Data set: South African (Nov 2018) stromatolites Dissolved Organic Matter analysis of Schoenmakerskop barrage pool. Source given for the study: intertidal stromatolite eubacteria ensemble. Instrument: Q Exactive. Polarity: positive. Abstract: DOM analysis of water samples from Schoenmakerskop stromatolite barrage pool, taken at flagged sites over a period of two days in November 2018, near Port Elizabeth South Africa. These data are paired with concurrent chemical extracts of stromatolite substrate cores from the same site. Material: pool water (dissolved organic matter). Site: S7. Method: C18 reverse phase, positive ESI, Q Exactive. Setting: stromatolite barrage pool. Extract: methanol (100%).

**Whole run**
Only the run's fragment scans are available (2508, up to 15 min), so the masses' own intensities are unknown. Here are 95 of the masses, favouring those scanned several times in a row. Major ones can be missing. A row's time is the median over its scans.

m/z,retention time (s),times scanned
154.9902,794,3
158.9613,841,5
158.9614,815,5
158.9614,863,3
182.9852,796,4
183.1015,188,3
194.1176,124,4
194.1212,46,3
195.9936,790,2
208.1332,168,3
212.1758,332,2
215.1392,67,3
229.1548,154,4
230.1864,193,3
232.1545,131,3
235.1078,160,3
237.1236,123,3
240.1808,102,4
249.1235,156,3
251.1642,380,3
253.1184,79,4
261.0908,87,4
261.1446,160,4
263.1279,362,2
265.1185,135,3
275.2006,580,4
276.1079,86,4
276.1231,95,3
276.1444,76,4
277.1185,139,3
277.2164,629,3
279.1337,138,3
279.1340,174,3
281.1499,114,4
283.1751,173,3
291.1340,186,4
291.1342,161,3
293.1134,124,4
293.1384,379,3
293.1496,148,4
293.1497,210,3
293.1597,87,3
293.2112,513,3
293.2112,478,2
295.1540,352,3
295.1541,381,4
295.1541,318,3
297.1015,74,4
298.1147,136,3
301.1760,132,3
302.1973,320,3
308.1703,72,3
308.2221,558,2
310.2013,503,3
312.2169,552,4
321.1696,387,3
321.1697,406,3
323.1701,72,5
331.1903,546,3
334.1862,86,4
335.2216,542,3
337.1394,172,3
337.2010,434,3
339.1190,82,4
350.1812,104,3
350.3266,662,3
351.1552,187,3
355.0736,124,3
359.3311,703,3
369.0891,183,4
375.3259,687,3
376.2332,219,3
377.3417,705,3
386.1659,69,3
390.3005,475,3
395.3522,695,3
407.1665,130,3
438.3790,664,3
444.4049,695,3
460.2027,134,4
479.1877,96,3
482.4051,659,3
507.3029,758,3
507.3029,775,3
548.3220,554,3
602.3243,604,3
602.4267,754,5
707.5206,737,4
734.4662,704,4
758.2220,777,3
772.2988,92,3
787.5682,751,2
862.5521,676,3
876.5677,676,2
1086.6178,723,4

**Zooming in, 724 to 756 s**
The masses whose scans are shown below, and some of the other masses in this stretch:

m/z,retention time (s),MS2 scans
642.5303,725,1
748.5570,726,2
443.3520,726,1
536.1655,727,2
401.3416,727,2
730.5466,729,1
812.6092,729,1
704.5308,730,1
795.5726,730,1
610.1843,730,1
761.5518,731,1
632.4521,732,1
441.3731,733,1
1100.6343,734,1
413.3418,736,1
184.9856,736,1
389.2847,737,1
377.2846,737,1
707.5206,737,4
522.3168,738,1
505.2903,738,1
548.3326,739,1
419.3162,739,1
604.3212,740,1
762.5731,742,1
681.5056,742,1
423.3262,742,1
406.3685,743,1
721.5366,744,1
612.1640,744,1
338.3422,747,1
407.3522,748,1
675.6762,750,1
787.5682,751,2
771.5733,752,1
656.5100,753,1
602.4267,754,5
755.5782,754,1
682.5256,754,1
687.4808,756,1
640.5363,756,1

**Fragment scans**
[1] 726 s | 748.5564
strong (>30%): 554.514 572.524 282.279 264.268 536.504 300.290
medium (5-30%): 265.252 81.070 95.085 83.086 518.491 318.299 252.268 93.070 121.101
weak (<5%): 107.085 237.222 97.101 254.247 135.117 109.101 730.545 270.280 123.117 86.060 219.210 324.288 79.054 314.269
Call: C40H78NO11+; most likely C40H77NO11 as [M+H]+. No structure assigned. Confidence 0.96. Likely class: Sphingolipids.
Candidates for C40H77NO11 [M+H]+, with the chance of each: CCCCCCCCCCCCCCC(O)C(=O)NC(COC1OC(C(=O)O)C(O)C(O)C1O)C(O)C(O)CCCCCCCCCCCCCC (in silico): 15% | CCCCCCCCCCCCCCC(O)C(=O)NC(COC1OC(C(=O)O)C(O)C(O)C1O)C(O)C(O)CCCCCCCCCCCC(C)C (in silico): 4% | not listed: 81%
Peaks: 81.070: C6H9+ | 83.086: C6H11+ | 93.070: C7H9+ | 95.085: C7H11+ | 97.101: C7H13+ | 107.085: C8H11+ | 109.101: C8H13+ | 135.117: C10H15+ | 237.222: C16H29O+ | 252.268: C17H34N+ | 254.247: C16H32NO+ | 264.268: C18H34N+ | 265.252: C18H33O+ | 282.279: C18H36NO+ | 300.290: C18H38NO2+ | 318.299: C18H40NO3+ | 536.504: C34H66NO3+ | 554.514: C34H68NO4+ | 572.524: C34H70NO5+

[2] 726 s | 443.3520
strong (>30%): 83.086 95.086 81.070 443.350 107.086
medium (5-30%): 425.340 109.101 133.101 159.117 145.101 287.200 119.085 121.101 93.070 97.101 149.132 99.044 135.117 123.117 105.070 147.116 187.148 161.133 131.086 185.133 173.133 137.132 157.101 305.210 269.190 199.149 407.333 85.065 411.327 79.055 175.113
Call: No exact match. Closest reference: cholestan-6-oxo-3,5-diol (LMST01010126), CC(C)CCCC(C)C1CCC2C3CC(=O)C4(O)CC(O)CCC4(C)C3CCC12C ([M+H-H2O]+ 401.3414), shifted by +42.0106 (+C2H2O). 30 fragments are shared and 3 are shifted. Ion formula C29H47O3+. The scaffold is a hypothesis.
Peaks: 81.070: C6H9+ | 83.086: C6H11+ | 93.070: C7H9+ | 95.086: C7H11+ | 97.101: C7H13+ | 105.070: C8H9+ | 107.086: C8H11+ | 109.101: C8H13+ | 119.085: C9H11+ | 123.117: C9H15+ | 131.086: C10H11+ | 135.117: C10H15+ | 147.116: C11H15+ | 149.132: C11H17+ | 157.101: C12H13+ | 159.117: C12H15+ | 161.133: C12H17+ | 173.133: C13H17+ | 175.113: C12H15O+ | 185.133: C14H17+ | 187.148: C14H19+ | 199.149: C15H19+ | 425.340: C29H45O2+ (H2O lost) | 443.350: precursor

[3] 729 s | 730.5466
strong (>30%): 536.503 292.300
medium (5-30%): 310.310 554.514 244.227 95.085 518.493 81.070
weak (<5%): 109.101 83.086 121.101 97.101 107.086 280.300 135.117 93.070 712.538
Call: Elutes with scan 1, and the two masses fit one molecule, C40H77NO11, as [M+H]+ there and [M+H-H2O]+ here. So this ion is probably C40H76NO10+.
Candidates for C40H75NO10 [M+H]+, with the chance of each: CCCCCCC=CCCCCCCCCCC(O)C(COC1OC(C(=O)O)C(O)C(O)C1O)NC(=O)C(O)CCCCCCCCCCCC: 45% | not listed: 55%
Peaks: 81.070: C6H9+ | 83.086: C6H11+ | 95.085: C7H11+ | 109.101: C8H13+ | 244.227: C14H30NO2+ | 292.300: C20H38N+ | 310.310: C20H40NO+ | 518.493: C34H64NO2+ | 536.503: C34H66NO3+ | 554.514: C34H68NO4+

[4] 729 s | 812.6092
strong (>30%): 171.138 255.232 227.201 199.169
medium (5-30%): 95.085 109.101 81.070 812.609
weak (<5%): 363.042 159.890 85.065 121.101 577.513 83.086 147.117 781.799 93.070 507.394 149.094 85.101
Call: C42H86NO13+; most likely C42H82O13 as [M+NH4]+. No structure assigned. Confidence 0.96.
Candidates for C42H82O13 [M+NH4]+, with the chance of each: CCCCCCCCCCCC(=O)OCCOCCOCCOCCOCCOCCOCCOCCOCCOCCOC(=O)CCCCCCCCC: 32% | CCCCCCCCCCCCCC(=O)OCCOCCOCCOCCOCCOCCOCCOCCOCCOCCOC(=O)CCCCCCC (in silico): 9% | not listed: 59%
Peaks: 81.070: C6H9+ | 95.085: C7H11+ | 109.101: C8H13+ | 171.138: C10H19O2+ | 199.169: C12H23O2+ | 227.201: C14H27O2+ | 255.232: C16H31O2+ | 812.609: precursor

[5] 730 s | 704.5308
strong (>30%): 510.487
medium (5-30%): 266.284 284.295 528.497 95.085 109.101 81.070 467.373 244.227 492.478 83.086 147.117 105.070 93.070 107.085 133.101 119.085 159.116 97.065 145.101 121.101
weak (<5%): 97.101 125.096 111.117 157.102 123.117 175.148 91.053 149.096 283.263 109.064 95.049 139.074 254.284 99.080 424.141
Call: Tentatively Alpha-Galactouronosylceramide II, CCCCCCCCCCCCCCCC(O)C(COC1OC(C(=O)O)C(O)C(O)C1O)NC(=O)C(O)CCCCCCCCCCCC or a related isomer (C38H73NO10, [M+H]+). Confidence 0.65. Likely class: Sphingolipids.
Peaks: 81.070: C6H9+ | 83.086: C6H11+ | 93.070: C7H9+ | 95.085: C7H11+ | 97.065: C6H9O+ | 97.101: C7H13+ | 105.070: C8H9+ | 107.085: C8H11+ | 109.101: C8H13+ | 111.117: C8H15+ | 119.085: C9H11+ | 125.096: C8H13O+ | 147.117: C11H15+ | 159.116: C12H15+ | 244.227: C14H30NO2+ | 266.284: C18H36N+ | 284.295: C18H38NO+ | 467.373: C28H51O5+ | 492.478: C32H62NO2+ | 510.487: C32H64NO3+ | 528.497: C32H66NO4+

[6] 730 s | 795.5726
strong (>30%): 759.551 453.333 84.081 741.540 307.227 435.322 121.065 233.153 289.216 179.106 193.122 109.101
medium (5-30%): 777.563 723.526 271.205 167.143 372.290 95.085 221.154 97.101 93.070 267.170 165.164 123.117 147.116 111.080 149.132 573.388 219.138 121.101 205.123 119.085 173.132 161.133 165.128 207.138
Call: Neutral losses: H2O to 777.563, 2 H2O to 759.551, 3 H2O to 741.540. Low-mass fragments fit 173.132 C13H17+, 167.143 C11H19O+, 165.164 C12H21+, 161.133 C12H17+, 149.132 C11H17+, 123.117 C9H15+, 121.065 C8H9O+, 119.085 C9H11+, 111.080 C7H11O+, 109.101 C8H13+, 97.101 C7H13+, 95.085 C7H11+, 93.070 C7H9+, 84.081 C5H10N+. Formula: undetermined. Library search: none.

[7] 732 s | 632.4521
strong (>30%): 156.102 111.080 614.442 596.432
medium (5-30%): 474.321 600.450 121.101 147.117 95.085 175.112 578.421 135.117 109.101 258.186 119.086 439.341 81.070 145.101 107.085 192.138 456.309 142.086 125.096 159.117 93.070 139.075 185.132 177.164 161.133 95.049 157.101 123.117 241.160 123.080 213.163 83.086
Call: Tentative composition C37H62NO7+. Confidence 0.81.
Peaks: 81.070: C6H9+ | 83.086: C6H11+ | 93.070: C7H9+ | 95.049: C6H7O+ | 95.085: C7H11+ | 107.085: C8H11+ | 109.101: C8H13+ | 111.080: C7H11O+ | 119.086: C9H11+ | 123.117: C9H15+ | 125.096: C8H13O+ | 135.117: C10H15+ | 139.075: C8H11O2+ | 147.117: C11H15+ | 156.102: C8H14NO2+ | 157.101: C12H13+ | 159.117: C12H15+ | 161.133: C12H17+ | 175.112: C12H15O+ | 177.164: C13H21+ | 185.132: C14H17+ | 192.138: C12H18NO+ | 213.163: C16H21+ | 241.160: C17H21O+ | 439.341: C26H47O5+ | 456.309: C25H44O7+• | 474.321: C28H44NO5+ | 578.421: C37H56NO4+ (3 H2O lost) | 596.432: C37H58NO5+ (2 H2O lost) | 614.442: C37H60NO6+ (H2O lost)

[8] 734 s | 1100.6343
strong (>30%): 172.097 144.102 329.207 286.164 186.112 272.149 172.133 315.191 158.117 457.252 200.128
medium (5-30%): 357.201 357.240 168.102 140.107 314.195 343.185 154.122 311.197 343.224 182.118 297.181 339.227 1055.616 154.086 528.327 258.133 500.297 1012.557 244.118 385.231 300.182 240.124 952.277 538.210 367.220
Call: C52H90N7O18+; most likely C52H86N6O18 as [M+NH4]+. No structure assigned. Confidence 0.96. Likely class: Peptidomimetics.
Peaks: 140.107: C8H14NO+ | 144.102: C7H14NO2+ | 154.086: C8H12NO2+ | 154.122: C9H16NO+ | 158.117: C8H16NO2+ | 168.102: C9H14NO2+ | 172.097: C8H14NO3+ | 172.133: C9H18NO2+ | 182.118: C10H16NO2+ | 186.112: C9H16NO3+ | 200.128: C10H18NO3+ | 244.118: C11H18NO5+ | 258.133: C12H20NO5+ | 272.149: C13H22NO5+ | 286.164: C14H24NO5+ | 300.182: C16H22N5O+ | 311.197: C16H27N2O4+ | 315.191: C15H27N2O5+ | 329.207: C16H29N2O5+ | 339.227: C18H31N2O4+ | 343.224: C18H27N6O+ | 357.240: C19H29N6O+ | 457.252: C34H33O+

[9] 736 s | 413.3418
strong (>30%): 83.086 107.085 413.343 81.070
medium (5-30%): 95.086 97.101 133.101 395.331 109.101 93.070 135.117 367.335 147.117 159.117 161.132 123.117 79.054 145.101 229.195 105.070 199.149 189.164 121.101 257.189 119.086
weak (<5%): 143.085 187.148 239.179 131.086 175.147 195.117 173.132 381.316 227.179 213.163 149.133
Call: Tentative composition C28H45O2+. Confidence 0.76.
Peaks: 79.054: C6H7+ | 81.070: C6H9+ | 83.086: C6H11+ | 93.070: C7H9+ | 95.086: C7H11+ | 97.101: C7H13+ | 105.070: C8H9+ | 107.085: C8H11+ | 109.101: C8H13+ | 119.086: C9H11+ | 123.117: C9H15+ | 131.086: C10H11+ | 135.117: C10H15+ | 143.085: C11H11+ | 147.117: C11H15+ | 159.117: C12H15+ | 161.132: C12H17+ | 173.132: C13H17+ | 175.147: C13H19+ | 187.148: C14H19+ | 189.164: C14H21+ | 195.117: C15H15+ | 199.149: C15H19+ | 227.179: C17H23+ | 229.195: C17H25+ | 239.179: C18H23+ | 257.189: C18H25O+ | 367.335: C27H43+ (CH2O2 lost) | 395.331: C28H43O+ (H2O lost) | 413.343: precursor

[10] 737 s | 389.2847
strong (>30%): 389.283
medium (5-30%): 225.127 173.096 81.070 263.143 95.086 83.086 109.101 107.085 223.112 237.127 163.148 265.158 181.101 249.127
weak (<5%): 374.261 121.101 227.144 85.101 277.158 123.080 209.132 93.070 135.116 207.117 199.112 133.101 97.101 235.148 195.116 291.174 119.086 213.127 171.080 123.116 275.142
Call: Level 4: C28H37O+.
Peaks: 81.070: C6H9+ | 83.086: C6H11+ | 85.101: C6H13+ | 93.070: C7H9+ | 95.086: C7H11+ | 97.101: C7H13+ | 107.085: C8H11+ | 109.101: C8H13+ | 119.086: C9H11+ | 123.116: C9H15+ | 135.116: C10H15+ | 163.148: C12H19+ | 171.080: C12H11O+ | 173.096: C12H13O+ | 181.101: C14H13+ | 195.116: C15H15+ | 199.112: C14H15O+ | 207.117: C16H15+ | 209.132: C16H17+ | 213.127: C15H17O+ | 223.112: C16H15O+ | 225.127: C16H17O+ | 227.144: C16H19O+ | 235.148: C18H19+ | 237.127: C17H17O+ | 249.127: C18H17O+ | 263.143: C19H19O+ | 265.158: C19H21O+ | 275.142: C20H19O+ | 277.158: C20H21O+ | 291.174: C21H23O+ (C7H14 lost) | 374.261: C27H34O+• | 389.283: precursor

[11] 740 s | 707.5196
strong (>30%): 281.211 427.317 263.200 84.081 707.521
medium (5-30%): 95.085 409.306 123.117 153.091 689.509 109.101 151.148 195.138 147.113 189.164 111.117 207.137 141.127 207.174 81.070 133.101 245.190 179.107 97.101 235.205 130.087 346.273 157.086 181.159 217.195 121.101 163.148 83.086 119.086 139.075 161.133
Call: C40H71N2O8+; most likely C40H70N2O8 as [M+H]+. No structure assigned. Confidence 0.82.
Peaks: 81.070: C6H9+ | 83.086: C6H11+ | 84.081: C5H10N+ | 95.085: C7H11+ | 97.101: C7H13+ | 109.101: C8H13+ | 111.117: C8H15+ | 119.086: C9H11+ | 123.117: C9H15+ | 130.087: C6H12NO2+ | 139.075: C8H11O2+ | 141.127: C9H17O+ | 147.113: C6H15N2O2+ | 151.148: C11H19+ | 153.091: C9H13O2+ | 157.086: C8H13O3+ | 161.133: C12H17+ | 163.148: C12H19+ | 179.107: C11H15O2+ | 181.159: C12H21O+ | 189.164: C14H21+ | 195.138: C12H19O2+ | 207.137: C13H19O2+ | 207.174: C14H23O+ | 217.195: C16H25+ | 235.205: C16H27O+ | 245.190: C17H25O+ | 263.200: C17H27O2+ | 281.211: C17H29O3+ | 346.273: C22H36NO2+ | 409.306: C23H41N2O4+ | 427.317: C23H43N2O5+ | 689.509: C40H69N2O7+ (H2O lost) | 707.521: precursor

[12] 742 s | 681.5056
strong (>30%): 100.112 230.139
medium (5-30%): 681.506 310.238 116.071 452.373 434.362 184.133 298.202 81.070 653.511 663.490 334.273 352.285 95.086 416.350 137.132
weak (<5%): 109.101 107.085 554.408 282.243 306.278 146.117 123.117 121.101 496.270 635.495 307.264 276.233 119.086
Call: Neutral losses: CO to 653.511. Low-mass fragments fit 137.132 C10H17+, 116.071 C5H10NO2+, 100.112 C6H14N+, 95.086 C7H11+, 81.070 C6H9+. Tentative formulas, best first: C38H69N2O8+ 0.40. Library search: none.

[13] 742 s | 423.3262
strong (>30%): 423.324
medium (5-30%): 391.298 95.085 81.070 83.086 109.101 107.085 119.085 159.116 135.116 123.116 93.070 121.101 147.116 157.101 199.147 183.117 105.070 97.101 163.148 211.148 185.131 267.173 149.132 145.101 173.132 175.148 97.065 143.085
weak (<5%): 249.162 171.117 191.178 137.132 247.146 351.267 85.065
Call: C29H43O2+; most likely C29H46O4 as [M+H-2H2O]+. No structure assigned. Confidence 0.78.
Peaks: 81.070: C6H9+ | 83.086: C6H11+ | 85.065: C5H9O+ | 93.070: C7H9+ | 95.085: C7H11+ | 97.065: C6H9O+ | 97.101: C7H13+ | 105.070: C8H9+ | 107.085: C8H11+ | 109.101: C8H13+ | 119.085: C9H11+ | 123.116: C9H15+ | 135.116: C10H15+ | 137.132: C10H17+ | 143.085: C11H11+ | 147.116: C11H15+ | 149.132: C11H17+ | 157.101: C12H13+ | 159.116: C12H15+ | 163.148: C12H19+ | 171.117: C13H15+ | 173.132: C13H17+ | 175.148: C13H19+ | 183.117: C14H15+ | 185.131: C14H17+ | 199.147: C15H19+ | 211.148: C16H19+ | 267.173: C19H23O+ | 391.298: C28H39O+ (CH4O lost) | 423.324: precursor

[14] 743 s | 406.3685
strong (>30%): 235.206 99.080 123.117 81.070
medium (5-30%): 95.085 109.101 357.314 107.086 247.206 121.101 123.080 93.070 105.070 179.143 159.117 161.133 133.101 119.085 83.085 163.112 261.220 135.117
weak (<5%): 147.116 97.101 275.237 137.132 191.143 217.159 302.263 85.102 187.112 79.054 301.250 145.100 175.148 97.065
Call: Tentative composition C26H48NO2+. Confidence 0.81.
Peaks: 81.070: C6H9+ | 83.085: C6H11+ | 85.102: C6H13+ | 93.070: C7H9+ | 95.085: C7H11+ | 97.101: C7H13+ | 99.080: C6H11O+ | 105.070: C8H9+ | 107.086: C8H11+ | 109.101: C8H13+ | 119.085: C9H11+ | 123.117: C9H15+ | 135.117: C10H15+ | 137.132: C10H17+ | 147.116: C11H15+ | 159.117: C12H15+ | 161.133: C12H17+ | 163.112: C11H15O+ | 179.143: C12H19O+ | 191.143: C13H19O+ | 217.159: C15H21O+ | 235.206: C16H27O+ | 247.206: C17H27O+ | 261.220: C18H29O+ | 275.237: C19H31O+ | 357.314: C25H41O+

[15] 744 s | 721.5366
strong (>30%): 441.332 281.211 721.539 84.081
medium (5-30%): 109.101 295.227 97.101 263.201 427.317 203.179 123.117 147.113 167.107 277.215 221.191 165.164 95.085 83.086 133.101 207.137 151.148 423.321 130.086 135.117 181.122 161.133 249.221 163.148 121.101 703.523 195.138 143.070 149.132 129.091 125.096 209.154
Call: C41H73N2O8+ fits the precursor's mass; [M+H]+ of C41H72N2O8. Structure not assigned.
Peaks: 83.086: C6H11+ | 84.081: C5H10N+ | 95.085: C7H11+ | 97.101: C7H13+ | 109.101: C8H13+ | 123.117: C9H15+ | 125.096: C8H13O+ | 129.091: C7H13O2+ | 130.086: C6H12NO2+ | 135.117: C10H15+ | 143.070: C7H11O3+ | 147.113: C6H15N2O2+ | 149.132: C11H17+ | 151.148: C11H19+ | 161.133: C12H17+ | 163.148: C12H19+ | 165.164: C12H21+ | 167.107: C10H15O2+ | 181.122: C11H17O2+ | 195.138: C12H19O2+ | 203.179: C15H23+ | 207.137: C13H19O2+ | 209.154: C13H21O2+ | 221.191: C15H25O+ | 249.221: C17H29O+ | 263.201: C17H27O2+ | 281.211: C17H29O3+ | 295.227: C18H31O3+ | 423.321: C24H43N2O4+ | 427.317: C23H43N2O5+ | 441.332: C24H45N2O5+ | 703.523: C41H71N2O7+ (H2O lost) | 721.539: precursor

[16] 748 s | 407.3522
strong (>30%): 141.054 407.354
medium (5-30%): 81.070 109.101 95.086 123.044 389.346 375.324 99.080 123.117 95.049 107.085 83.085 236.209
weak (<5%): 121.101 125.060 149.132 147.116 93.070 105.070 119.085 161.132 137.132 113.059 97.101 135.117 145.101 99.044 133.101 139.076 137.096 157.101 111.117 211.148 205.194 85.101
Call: C26H47O3+; most likely C26H46O3 as [M+H]+. No structure assigned. Confidence 0.80.
Candidates for C26H46O3 [M+H]+, with the chance of each: 2-heptadecyl-4-hydroxy-2,3,4,6,7,8-hexahydrochromen-5-one, CCCCCCCCCCCCCCCCCC1CC(O)C2=C(CCCC2=O)O1: 11% | CC(C)CCCC(C)CCCC(C)CCCC1(C)CCC2=C(CCC(O)C2=O)O1 (in silico): 7% | 3-henicos-1-enyloxane-2,6-dione, CCCCCCCCCCCCCCCCCCCC=CC1CCC(=O)OC1=O: 3% | not listed: 79%
Peaks: 81.070: C6H9+ | 83.085: C6H11+ | 93.070: C7H9+ | 95.049: C6H7O+ | 95.086: C7H11+ | 99.080: C6H11O+ | 105.070: C8H9+ | 107.085: C8H11+ | 109.101: C8H13+ | 123.044: C7H7O2+ | 123.117: C9H15+ | 125.060: C7H9O2+ | 141.054: C7H9O3+ | 147.116: C11H15+ | 149.132: C11H17+ | 407.354: precursor

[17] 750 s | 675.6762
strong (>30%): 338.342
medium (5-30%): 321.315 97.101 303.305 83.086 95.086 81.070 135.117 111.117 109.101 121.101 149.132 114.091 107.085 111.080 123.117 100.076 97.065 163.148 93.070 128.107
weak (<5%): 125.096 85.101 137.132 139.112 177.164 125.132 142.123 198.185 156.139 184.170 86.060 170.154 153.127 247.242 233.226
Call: Composition C44H87N2O2+; not identified further. Confidence 0.99.
Peaks: 81.070: C6H9+ | 83.086: C6H11+ | 85.101: C6H13+ | 93.070: C7H9+ | 95.086: C7H11+ | 97.065: C6H9O+ | 97.101: C7H13+ | 100.076: C5H10NO+ | 107.085: C8H11+ | 109.101: C8H13+ | 111.080: C7H11O+ | 111.117: C8H15+ | 114.091: C6H12NO+ | 123.117: C9H15+ | 125.096: C8H13O+ | 128.107: C7H14NO+ | 135.117: C10H15+ | 137.132: C10H17+ | 139.112: C9H15O+ | 149.132: C11H17+ | 163.148: C12H19+ | 303.305: C22H39+ | 321.315: C22H41O+ | 338.342: C22H44NO+

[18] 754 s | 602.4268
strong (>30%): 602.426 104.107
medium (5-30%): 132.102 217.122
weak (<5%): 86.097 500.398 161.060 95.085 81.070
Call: Low-mass fragments fit 132.102 C6H14NO2+, 104.107 C5H14NO+, 86.097 C5H12N+. Tentative formulas, best first: C32H60NO9+ 0.58. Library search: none.

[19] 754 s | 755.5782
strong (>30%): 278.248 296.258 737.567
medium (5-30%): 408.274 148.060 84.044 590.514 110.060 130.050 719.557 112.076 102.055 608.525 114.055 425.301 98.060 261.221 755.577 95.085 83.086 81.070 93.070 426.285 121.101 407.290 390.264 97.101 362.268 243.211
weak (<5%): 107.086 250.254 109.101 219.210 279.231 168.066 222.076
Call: Formula only (level 4): C42H78N2O9, [M+H]+.
Peaks: 81.070: C6H9+ | 83.086: C6H11+ | 84.044: C4H6NO+ | 93.070: C7H9+ | 95.085: C7H11+ | 97.101: C7H13+ | 98.060: C5H8NO+ | 102.055: C4H8NO2+ | 107.086: C8H11+ | 109.101: C8H13+ | 110.060: C6H8NO+ | 112.076: C6H10NO+ | 114.055: C5H8NO2+ | 130.050: C5H8NO3+ | 148.060: C5H10NO4+ | 168.066: C8H10NO3+ | 219.210: C16H27+ | 243.211: C18H27+ | 250.254: C17H32N+ | 261.221: C18H29O+ | 278.248: C18H32NO+ | 279.231: C18H31O2+ | 296.258: C18H34NO2+ | 362.268: C22H36NO3+ | 390.264: C23H36NO4+ | 407.290: C23H39N2O4+ | 408.274: C23H38NO5+ | 425.301: C23H41N2O5+ | 426.285: C23H40NO6+ | 590.514: C37H68NO4+ | 608.525: C37H70NO5+ | 719.557: C42H75N2O7+ (2 H2O lost) | 737.567: C42H77N2O8+ (H2O lost) | 755.577: precursor

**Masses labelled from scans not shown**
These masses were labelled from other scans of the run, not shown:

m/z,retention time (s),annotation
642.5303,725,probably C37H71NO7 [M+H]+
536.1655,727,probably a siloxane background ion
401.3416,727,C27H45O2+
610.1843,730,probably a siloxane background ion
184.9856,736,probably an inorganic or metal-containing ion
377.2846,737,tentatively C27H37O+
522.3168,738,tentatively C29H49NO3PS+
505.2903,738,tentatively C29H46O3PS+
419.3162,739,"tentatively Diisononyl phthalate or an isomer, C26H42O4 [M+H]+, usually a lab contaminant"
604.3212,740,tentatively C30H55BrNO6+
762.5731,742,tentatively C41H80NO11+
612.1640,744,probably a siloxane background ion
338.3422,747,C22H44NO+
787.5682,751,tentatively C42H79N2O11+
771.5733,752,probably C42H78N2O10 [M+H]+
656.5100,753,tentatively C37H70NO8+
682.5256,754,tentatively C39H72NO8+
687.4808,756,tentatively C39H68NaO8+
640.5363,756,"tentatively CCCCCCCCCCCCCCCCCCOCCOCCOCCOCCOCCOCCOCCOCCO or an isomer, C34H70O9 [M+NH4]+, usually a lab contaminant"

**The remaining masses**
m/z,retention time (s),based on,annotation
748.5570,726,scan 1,probably C40H77NO11 [M+H]+
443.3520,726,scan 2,C29H47O3+
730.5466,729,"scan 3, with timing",probably [M+H-H2O]+ of the molecule that gives 748.5570 (C40H77NO11)
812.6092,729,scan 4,probably C42H82O13 [M+NH4]+
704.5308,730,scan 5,"tentatively Alpha-Galactouronosylceramide II or an isomer, C38H73NO10 [M+H]+"
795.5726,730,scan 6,no label
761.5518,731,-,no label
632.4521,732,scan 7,tentatively C37H62NO7+
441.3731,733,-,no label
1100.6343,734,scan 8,probably C52H86N6O18 [M+NH4]+
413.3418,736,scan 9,tentatively C28H45O2+
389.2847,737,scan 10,C28H37O+
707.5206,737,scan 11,probably C40H70N2O8 [M+H]+
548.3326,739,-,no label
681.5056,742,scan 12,no label
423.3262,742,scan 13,probably C29H46O4 [M+H-2H2O]+
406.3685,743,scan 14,tentatively C26H48NO2+
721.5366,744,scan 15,probably C41H72N2O8 [M+H]+
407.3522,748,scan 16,probably C26H46O3 [M+H]+
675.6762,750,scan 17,C44H87N2O2+
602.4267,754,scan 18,no label
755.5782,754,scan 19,probably C42H78N2O9 [M+H]+

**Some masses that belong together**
- At 726 s, 2 masses probably come from one molecule, C40H77NO11: 748.5570 [M+H]+ and 730.5466 [M+H-H2O]+.